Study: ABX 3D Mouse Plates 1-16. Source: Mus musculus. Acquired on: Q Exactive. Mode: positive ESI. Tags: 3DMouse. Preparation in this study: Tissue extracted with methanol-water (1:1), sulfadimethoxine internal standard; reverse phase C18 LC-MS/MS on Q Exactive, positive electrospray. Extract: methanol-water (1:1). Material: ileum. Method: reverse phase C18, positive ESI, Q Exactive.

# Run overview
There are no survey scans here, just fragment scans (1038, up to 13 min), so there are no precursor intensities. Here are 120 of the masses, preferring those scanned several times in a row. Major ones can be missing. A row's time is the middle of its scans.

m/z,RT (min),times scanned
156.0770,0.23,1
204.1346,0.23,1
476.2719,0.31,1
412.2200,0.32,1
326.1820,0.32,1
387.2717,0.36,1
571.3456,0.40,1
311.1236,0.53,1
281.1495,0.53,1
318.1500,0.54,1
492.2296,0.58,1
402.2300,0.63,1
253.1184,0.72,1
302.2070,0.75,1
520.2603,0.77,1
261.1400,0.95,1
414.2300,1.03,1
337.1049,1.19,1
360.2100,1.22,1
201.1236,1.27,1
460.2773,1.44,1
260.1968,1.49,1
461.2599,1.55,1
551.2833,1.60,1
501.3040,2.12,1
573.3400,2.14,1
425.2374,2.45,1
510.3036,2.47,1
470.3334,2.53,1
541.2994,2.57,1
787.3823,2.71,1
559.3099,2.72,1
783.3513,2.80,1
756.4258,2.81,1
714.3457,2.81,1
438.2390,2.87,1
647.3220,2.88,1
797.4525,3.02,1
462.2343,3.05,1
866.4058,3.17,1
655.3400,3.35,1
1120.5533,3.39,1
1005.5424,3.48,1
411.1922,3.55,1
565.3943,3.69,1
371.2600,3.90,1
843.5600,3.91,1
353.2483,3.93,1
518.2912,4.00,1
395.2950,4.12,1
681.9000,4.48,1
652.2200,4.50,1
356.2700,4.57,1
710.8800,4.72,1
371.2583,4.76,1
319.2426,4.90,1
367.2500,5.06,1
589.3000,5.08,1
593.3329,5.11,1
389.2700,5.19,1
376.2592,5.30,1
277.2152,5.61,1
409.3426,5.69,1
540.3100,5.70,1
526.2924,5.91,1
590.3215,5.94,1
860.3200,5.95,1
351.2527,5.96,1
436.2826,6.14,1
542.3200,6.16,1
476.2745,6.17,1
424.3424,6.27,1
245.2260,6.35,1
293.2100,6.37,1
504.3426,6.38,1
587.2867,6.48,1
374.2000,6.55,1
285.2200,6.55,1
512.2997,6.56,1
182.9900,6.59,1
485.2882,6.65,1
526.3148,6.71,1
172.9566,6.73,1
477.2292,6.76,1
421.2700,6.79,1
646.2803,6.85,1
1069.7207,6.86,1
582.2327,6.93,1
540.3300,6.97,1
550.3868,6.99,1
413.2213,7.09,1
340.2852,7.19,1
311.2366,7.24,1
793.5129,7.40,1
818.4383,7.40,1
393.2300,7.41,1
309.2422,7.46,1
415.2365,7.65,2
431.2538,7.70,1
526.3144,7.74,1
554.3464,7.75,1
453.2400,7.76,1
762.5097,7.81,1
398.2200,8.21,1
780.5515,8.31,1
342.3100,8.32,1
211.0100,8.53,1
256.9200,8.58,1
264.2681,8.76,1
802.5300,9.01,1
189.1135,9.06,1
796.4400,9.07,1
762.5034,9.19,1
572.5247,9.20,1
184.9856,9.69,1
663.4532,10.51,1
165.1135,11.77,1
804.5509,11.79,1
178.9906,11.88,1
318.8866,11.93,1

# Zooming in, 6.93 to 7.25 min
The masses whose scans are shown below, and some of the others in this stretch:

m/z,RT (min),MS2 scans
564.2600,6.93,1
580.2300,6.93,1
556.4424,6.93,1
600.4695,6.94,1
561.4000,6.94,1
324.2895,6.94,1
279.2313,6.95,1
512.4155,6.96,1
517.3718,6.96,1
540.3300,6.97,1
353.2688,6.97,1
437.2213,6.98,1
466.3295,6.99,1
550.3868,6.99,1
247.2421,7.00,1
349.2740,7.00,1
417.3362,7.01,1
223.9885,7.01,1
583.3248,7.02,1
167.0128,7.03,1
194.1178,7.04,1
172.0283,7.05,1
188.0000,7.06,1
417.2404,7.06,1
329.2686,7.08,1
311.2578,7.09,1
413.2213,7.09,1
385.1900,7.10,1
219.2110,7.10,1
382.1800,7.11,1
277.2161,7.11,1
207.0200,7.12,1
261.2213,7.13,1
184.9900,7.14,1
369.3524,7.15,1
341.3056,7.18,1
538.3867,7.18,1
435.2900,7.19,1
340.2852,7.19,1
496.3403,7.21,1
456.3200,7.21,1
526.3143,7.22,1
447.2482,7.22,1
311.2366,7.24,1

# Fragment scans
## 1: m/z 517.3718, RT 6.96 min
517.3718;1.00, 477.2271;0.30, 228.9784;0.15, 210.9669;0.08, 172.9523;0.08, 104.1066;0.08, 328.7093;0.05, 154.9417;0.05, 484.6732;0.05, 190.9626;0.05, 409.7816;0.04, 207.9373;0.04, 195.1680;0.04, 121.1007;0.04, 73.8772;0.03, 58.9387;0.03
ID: The ion is C26H54NaO8+. This ion alone may not settle the call.

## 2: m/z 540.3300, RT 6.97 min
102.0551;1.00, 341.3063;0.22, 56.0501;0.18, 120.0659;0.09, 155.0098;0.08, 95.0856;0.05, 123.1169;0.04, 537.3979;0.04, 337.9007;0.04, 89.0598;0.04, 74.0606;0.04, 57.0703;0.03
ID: Likely formula C25H50NO9P ([M+H]+, ion C25H51NO9P+).
Peak assignments:
- 341.3063 C21H41O3+
- 155.0098 C3H8O5P+
- 123.1169 C9H15+
- 120.0659 C4H10NO3+
- 102.0551 C4H8NO2+
- 95.0856 C7H11+
- 56.0501 C3H6N+
Chance of each structure for C25H50NO9P [M+H]+:
- CCCCCCCCCCCCCCCCCC(=O)OCC(O)COP(=O)(O)OC(C)C(N)C(=O)O: 28%
- CCCCCCCCCCCCCCCCCC(=O)OCC(O)COP(=O)(O)OCC(NC)C(=O)O: 9%
- CCCCCCCCCCCCCCCCCC(=O)OCC(O)COP(=O)(O)OCC(N)C(=O)OC: 3%
- other: 60%

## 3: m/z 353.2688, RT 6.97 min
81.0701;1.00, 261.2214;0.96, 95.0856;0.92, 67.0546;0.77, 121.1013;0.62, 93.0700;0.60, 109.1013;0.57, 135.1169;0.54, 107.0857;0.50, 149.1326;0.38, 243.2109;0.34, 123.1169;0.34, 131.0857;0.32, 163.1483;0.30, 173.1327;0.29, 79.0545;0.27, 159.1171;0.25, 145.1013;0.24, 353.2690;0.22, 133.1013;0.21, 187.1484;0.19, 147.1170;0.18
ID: A weak lead: MG 18:3, C21H36O4, [M+H]+.
Peak assignments:
- 353.2690 C21H37O4+ (precursor)
- 261.2214 C18H29O+
- 243.2109 C18H27+
- 187.1484 C14H19+
- 173.1327 C13H17+
- 163.1483 C12H19+
- 159.1171 C12H15+
- 149.1326 C11H17+
- 147.1170 C11H15+
- 145.1013 C11H13+
- 135.1169 C10H15+
- 133.1013 C10H13+
- 131.0857 C10H11+
- 123.1169 C9H15+
- 121.1013 C9H13+
- 109.1013 C8H13+
- 107.0857 C8H11+
- 95.0856 C7H11+
- 93.0700 C7H9+
- 81.0701 C6H9+
- 79.0545 C6H7+
- 67.0546 C5H7+

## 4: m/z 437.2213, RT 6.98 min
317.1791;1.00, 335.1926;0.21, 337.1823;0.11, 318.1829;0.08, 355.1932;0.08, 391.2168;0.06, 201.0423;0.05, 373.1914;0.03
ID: Formula candidates: C21H33N4O4S+, score 0.16.

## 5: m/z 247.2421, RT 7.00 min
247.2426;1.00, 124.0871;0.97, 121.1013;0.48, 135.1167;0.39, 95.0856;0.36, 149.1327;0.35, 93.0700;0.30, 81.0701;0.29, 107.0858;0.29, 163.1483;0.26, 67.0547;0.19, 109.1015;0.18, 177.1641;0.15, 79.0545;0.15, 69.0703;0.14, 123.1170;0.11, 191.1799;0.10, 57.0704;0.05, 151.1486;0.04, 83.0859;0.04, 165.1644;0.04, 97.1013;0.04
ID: The ion is C18H31+.
Peak assignments:
- 247.2426 C18H31+ (precursor)
- 191.1799 C14H23+
- 177.1641 C13H21+
- 163.1483 C12H19+
- 151.1486 C11H19+
- 149.1327 C11H17+
- 135.1167 C10H15+
- 123.1170 C9H15+
- 121.1013 C9H13+
- 109.1015 C8H13+
- 107.0858 C8H11+
- 95.0856 C7H11+
- 93.0700 C7H9+
- 81.0701 C6H9+
- 79.0545 C6H7+
- 69.0703 C5H9+
- 67.0547 C5H7+
- 57.0704 C4H9+
Chance of each structure:
- octadeca-7,9,12-trien-6-ol, CCCCCC=CCC=CC=CC(O)CCCCC as [M+H-H2O]+: 16%
- octadeca-9,12,15-trien-8-ol, CCC=CCC=CCC=CC(O)CCCCCCC as [M+H-H2O]+: 8%
- octadeca-3,6,9,12-tetraene, CCC=CCC=CCC=CCC=CCCCCC as [M+H]+: 6%
- other: 70%

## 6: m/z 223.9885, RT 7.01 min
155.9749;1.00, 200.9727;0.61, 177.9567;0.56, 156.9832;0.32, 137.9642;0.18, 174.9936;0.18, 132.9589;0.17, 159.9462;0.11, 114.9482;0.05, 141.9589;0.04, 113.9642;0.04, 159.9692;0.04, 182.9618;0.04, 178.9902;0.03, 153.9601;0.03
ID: Reads as inorganic or metal-containing ion.

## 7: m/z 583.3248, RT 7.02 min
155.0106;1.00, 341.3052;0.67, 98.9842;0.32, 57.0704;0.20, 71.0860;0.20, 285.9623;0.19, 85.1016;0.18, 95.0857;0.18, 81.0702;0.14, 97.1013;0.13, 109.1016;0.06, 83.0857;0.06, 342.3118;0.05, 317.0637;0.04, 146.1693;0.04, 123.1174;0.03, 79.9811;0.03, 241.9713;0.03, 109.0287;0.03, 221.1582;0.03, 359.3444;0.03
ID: Probably LPI 18:0, C27H53O12P, as [M+H-H2O]+.
Peak assignments:
- 341.3052 C21H41O3+
- 317.0637 C9H18O10P+
- 155.0106 C3H8O5P+
- 109.1016 C8H13+
- 98.9842 H4O4P+
- 97.1013 C7H13+
- 95.0857 C7H11+
- 85.1016 C6H13+
- 83.0857 C6H11+
- 81.0702 C6H9+
- 71.0860 C5H11+
- 57.0704 C4H9+

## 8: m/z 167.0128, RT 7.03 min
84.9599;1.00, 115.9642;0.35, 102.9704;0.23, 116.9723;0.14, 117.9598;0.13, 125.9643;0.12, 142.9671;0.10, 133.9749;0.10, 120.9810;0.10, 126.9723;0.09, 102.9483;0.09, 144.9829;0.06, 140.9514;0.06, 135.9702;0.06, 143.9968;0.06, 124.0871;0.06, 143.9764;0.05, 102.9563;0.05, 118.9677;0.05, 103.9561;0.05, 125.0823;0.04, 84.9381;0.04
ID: Reads as inorganic or metal-containing ion.

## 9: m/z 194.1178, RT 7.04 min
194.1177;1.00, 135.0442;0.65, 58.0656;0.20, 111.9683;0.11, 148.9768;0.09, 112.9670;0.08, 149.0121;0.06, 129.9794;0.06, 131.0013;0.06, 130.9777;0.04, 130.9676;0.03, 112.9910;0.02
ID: Likely formula C11H16NO2 ([M]+, ion C11H16NO2+).
Peak assignments:
- 194.1177 C11H16NO2+ (precursor)
- 135.0442 C8H7O2+
- 58.0656 C3H8N+
Chance of each structure for C11H16NO2 [M]+:
- (4-carboxyphenyl)methyl-trimethylazanium, C[N+](C)(C)Cc1ccc(C(=O)O)cc1: 50%
- other: 50%

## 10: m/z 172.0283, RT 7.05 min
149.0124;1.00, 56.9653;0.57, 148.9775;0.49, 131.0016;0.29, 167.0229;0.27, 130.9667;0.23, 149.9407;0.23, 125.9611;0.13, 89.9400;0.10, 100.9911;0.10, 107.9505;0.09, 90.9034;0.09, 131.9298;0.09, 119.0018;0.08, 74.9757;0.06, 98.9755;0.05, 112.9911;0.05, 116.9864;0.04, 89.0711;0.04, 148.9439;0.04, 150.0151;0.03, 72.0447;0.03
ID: Reads as calcium adduct ion (CaC6H9N2Na+).

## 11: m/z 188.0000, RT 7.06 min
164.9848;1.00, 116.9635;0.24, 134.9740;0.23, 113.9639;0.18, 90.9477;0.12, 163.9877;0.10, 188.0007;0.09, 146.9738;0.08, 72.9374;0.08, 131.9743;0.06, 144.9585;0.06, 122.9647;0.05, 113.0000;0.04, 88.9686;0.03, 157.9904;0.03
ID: Reads as inorganic or metal-containing ion.

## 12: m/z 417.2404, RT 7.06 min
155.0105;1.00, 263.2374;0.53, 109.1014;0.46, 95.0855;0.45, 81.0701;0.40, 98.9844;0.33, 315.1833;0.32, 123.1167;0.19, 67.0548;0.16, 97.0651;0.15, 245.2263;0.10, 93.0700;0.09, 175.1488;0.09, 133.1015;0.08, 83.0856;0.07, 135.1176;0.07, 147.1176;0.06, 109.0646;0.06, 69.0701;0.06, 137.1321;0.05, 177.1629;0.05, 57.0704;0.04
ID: Best ion formula, uncertain: C21H38O6P+.
Peak assignments:
- 263.2374 C18H31O+
- 245.2263 C18H29+
- 175.1488 C13H19+
- 155.0105 C3H8O5P+
- 147.1176 C11H15+
- 137.1321 C10H17+
- 135.1176 C10H15+
- 133.1015 C10H13+
- 123.1167 C9H15+
- 109.1014 C8H13+
- 109.0646 C7H9O+
- 98.9844 H4O4P+
- 97.0651 C6H9O+
- 95.0855 C7H11+
- 93.0700 C7H9+
- 83.0856 C6H11+
- 81.0701 C6H9+
- 69.0701 C5H9+
- 67.0548 C5H7+
- 57.0704 C4H9+
Chance of each structure for C21H37O6P [M+H]+:
- CPA(18:2(9Z,12Z)/0:0), CCCCCC=CCC=CCCCCCCCC(=O)OCC1COP(=O)(O)O1: 43%
- other: 57%

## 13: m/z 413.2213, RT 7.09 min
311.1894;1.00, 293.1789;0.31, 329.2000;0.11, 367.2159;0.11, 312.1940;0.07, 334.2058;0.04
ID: Mass differences fit CH2O2 to 367.2159. Formula candidates: C19H33N4O4S+, score 0.34.

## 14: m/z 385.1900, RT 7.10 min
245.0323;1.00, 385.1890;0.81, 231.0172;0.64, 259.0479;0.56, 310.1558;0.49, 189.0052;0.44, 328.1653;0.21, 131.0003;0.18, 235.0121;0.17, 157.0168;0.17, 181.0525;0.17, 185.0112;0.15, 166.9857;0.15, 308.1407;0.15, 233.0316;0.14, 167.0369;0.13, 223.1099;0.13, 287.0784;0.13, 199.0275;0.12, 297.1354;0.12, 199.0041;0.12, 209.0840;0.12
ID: Reads as metal adduct ion.

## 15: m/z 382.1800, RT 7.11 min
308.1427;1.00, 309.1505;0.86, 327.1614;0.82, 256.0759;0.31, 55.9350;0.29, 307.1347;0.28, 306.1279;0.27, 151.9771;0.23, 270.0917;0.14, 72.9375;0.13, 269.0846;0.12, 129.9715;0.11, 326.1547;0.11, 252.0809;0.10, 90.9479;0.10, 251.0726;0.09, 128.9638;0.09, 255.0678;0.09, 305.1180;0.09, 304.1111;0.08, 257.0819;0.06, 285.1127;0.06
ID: Reads as iron adduct ion (FeC16H37NO3Cl+).

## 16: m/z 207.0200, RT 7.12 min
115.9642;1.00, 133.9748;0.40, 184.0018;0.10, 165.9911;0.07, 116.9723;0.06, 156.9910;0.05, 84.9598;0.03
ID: Reads as inorganic or metal-containing ion. A better scan would help confirm this.

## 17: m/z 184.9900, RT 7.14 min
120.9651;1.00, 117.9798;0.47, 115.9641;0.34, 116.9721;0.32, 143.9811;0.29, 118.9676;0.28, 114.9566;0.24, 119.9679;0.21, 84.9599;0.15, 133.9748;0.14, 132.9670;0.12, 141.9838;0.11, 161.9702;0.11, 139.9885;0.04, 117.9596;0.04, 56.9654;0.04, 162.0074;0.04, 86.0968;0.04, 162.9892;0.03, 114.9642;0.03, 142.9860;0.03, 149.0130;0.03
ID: Reads as inorganic or metal-containing ion.

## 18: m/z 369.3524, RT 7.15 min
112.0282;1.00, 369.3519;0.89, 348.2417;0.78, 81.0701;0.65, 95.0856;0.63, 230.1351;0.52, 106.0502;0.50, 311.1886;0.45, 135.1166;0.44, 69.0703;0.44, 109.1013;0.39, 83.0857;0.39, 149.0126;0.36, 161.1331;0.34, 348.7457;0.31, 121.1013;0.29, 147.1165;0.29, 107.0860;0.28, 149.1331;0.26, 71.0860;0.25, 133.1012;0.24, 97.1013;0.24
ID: Best ion formula, uncertain: C27H45+.
Peak assignments:
- 369.3519 C27H45+ (precursor)
- 161.1331 C12H17+
- 149.1331 C11H17+
- 147.1165 C11H15+
- 135.1166 C10H15+
- 133.1012 C10H13+
- 121.1013 C9H13+
- 109.1013 C8H13+
- 107.0860 C8H11+
- 97.1013 C7H13+
- 95.0856 C7H11+
- 83.0857 C6H11+
- 81.0701 C6H9+
- 71.0860 C5H11+
- 69.0703 C5H9+

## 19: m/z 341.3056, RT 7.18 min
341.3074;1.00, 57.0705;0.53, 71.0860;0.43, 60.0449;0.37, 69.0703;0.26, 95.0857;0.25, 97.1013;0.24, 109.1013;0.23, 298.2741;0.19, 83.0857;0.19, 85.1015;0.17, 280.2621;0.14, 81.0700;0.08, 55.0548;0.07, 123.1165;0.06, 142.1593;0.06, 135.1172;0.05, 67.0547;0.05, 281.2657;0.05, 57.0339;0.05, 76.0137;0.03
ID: Probably MG 18:0, C21H42O4, as [M+H-H2O]+.
Peak assignments:
- 341.3074 C21H41O3+ (precursor)
- 135.1172 C10H15+
- 123.1165 C9H15+
- 109.1013 C8H13+
- 97.1013 C7H13+
- 95.0857 C7H11+
- 85.1015 C6H13+
- 83.0857 C6H11+
- 81.0700 C6H9+
- 71.0860 C5H11+
- 69.0703 C5H9+
- 67.0547 C5H7+
- 57.0705 C4H9+
- 57.0339 C3H5O+
- 55.0548 C4H7+

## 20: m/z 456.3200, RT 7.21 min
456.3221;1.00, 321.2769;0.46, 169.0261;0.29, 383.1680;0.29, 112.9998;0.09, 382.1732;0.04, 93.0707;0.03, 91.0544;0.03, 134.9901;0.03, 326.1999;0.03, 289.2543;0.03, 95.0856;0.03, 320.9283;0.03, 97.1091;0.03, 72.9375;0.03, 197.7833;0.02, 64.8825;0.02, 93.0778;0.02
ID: By mass alone: 95.0856 C7H11+, 93.0707 C7H9+, 91.0544 C7H7+.

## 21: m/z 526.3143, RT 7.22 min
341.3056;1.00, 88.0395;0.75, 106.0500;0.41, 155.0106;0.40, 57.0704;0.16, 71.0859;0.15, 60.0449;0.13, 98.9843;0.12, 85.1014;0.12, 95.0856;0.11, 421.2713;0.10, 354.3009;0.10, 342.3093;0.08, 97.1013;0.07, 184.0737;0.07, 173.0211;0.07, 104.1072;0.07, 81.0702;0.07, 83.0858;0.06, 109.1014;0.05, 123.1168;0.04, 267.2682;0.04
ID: A weak lead: LPS 18:0, C24H48NO9P, [M+H]+.
Peak assignments:
- 421.2713 C21H42O6P+
- 354.3009 C21H40NO3+
- 341.3056 C21H41O3+
- 184.0737 C5H15NO4P+
- 173.0211 C3H10O6P+
- 155.0106 C3H8O5P+
- 123.1168 C9H15+
- 109.1014 C8H13+
- 106.0500 C3H8NO3+
- 104.1072 C5H14NO+
- 98.9843 H4O4P+
- 97.1013 C7H13+
- 95.0856 C7H11+
- 88.0395 C3H6NO2+
- 85.1014 C6H13+
- 83.0858 C6H11+
- 81.0702 C6H9+
- 71.0859 C5H11+
- 60.0449 C2H6NO+
- 57.0704 C4H9+

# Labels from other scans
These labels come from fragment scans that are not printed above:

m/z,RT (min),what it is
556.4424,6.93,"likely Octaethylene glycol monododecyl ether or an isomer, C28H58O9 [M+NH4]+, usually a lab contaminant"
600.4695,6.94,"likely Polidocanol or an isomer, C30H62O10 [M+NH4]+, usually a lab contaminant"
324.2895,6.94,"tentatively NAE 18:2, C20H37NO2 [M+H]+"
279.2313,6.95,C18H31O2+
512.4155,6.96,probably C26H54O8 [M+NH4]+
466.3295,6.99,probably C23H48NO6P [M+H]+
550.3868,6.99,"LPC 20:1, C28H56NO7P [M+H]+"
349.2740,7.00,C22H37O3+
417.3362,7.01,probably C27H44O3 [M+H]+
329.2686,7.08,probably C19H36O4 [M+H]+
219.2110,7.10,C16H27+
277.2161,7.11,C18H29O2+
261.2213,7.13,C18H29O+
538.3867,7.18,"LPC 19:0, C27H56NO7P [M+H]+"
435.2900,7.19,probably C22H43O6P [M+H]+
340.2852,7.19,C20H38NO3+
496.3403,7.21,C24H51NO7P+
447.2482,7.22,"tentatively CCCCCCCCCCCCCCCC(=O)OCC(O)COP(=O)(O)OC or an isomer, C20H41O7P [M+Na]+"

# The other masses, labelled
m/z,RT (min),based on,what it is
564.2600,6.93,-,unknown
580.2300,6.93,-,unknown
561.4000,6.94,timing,"probably [M+Na]+ of the molecule that gives 556.4424 (likely Octaethylene glycol monododecyl ether or an isomer), usually a lab contaminant"
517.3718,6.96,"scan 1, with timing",probably [M+Na]+ of the molecule that gives 512.4155 (C26H54O8)
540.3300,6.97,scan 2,probably C25H50NO9P [M+H]+
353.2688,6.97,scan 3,"tentatively MG 18:3, C21H36O4 [M+H]+"
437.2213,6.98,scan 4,unknown
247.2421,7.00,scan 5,C18H31+
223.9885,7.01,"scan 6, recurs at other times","probably an inorganic or metal-containing ion (perhaps background, or a peak's tail)"
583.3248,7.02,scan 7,"likely LPI 18:0, C27H53O12P [M+H-H2O]+"
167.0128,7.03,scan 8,probably an inorganic or metal-containing ion
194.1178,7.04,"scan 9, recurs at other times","probably C11H16NO2 [M]+ (perhaps background, or a peak's tail)"
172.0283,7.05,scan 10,probably a calcium adduct ion
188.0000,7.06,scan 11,probably an inorganic or metal-containing ion
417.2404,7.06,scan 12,tentatively C21H38O6P+
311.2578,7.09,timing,probably [M+H-H2O]+ of the molecule that gives 329.2686 (C19H36O4)
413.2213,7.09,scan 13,unknown
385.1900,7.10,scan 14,probably a metal adduct ion
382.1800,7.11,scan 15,probably an iron adduct ion
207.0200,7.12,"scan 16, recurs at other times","probably an inorganic or metal-containing ion (perhaps background, or a peak's tail)"
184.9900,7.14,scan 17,probably an inorganic or metal-containing ion
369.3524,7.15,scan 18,tentatively C27H45+
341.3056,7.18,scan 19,"likely MG 18:0, C21H42O4 [M+H-H2O]+"
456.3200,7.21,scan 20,unknown
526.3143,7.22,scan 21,"tentatively LPS 18:0, C24H48NO9P [M+H]+"
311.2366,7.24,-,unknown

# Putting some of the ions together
- At 6.93 min, 2 masses probably come from one molecule, likely Octaethylene glycol monododecyl ether or an isomer (C28H58O9), usually a lab contaminant: 556.4424 [M+NH4]+ and 561.4000 [M+Na]+.
- At 6.96 min, 2 masses probably come from one molecule, C26H54O8: 512.4155 [M+NH4]+ and 517.3718 [M+Na]+.
- At 7.08 min, 2 masses probably come from one molecule, C19H36O4: 329.2686 [M+H]+ and 311.2578 [M+H-H2O]+.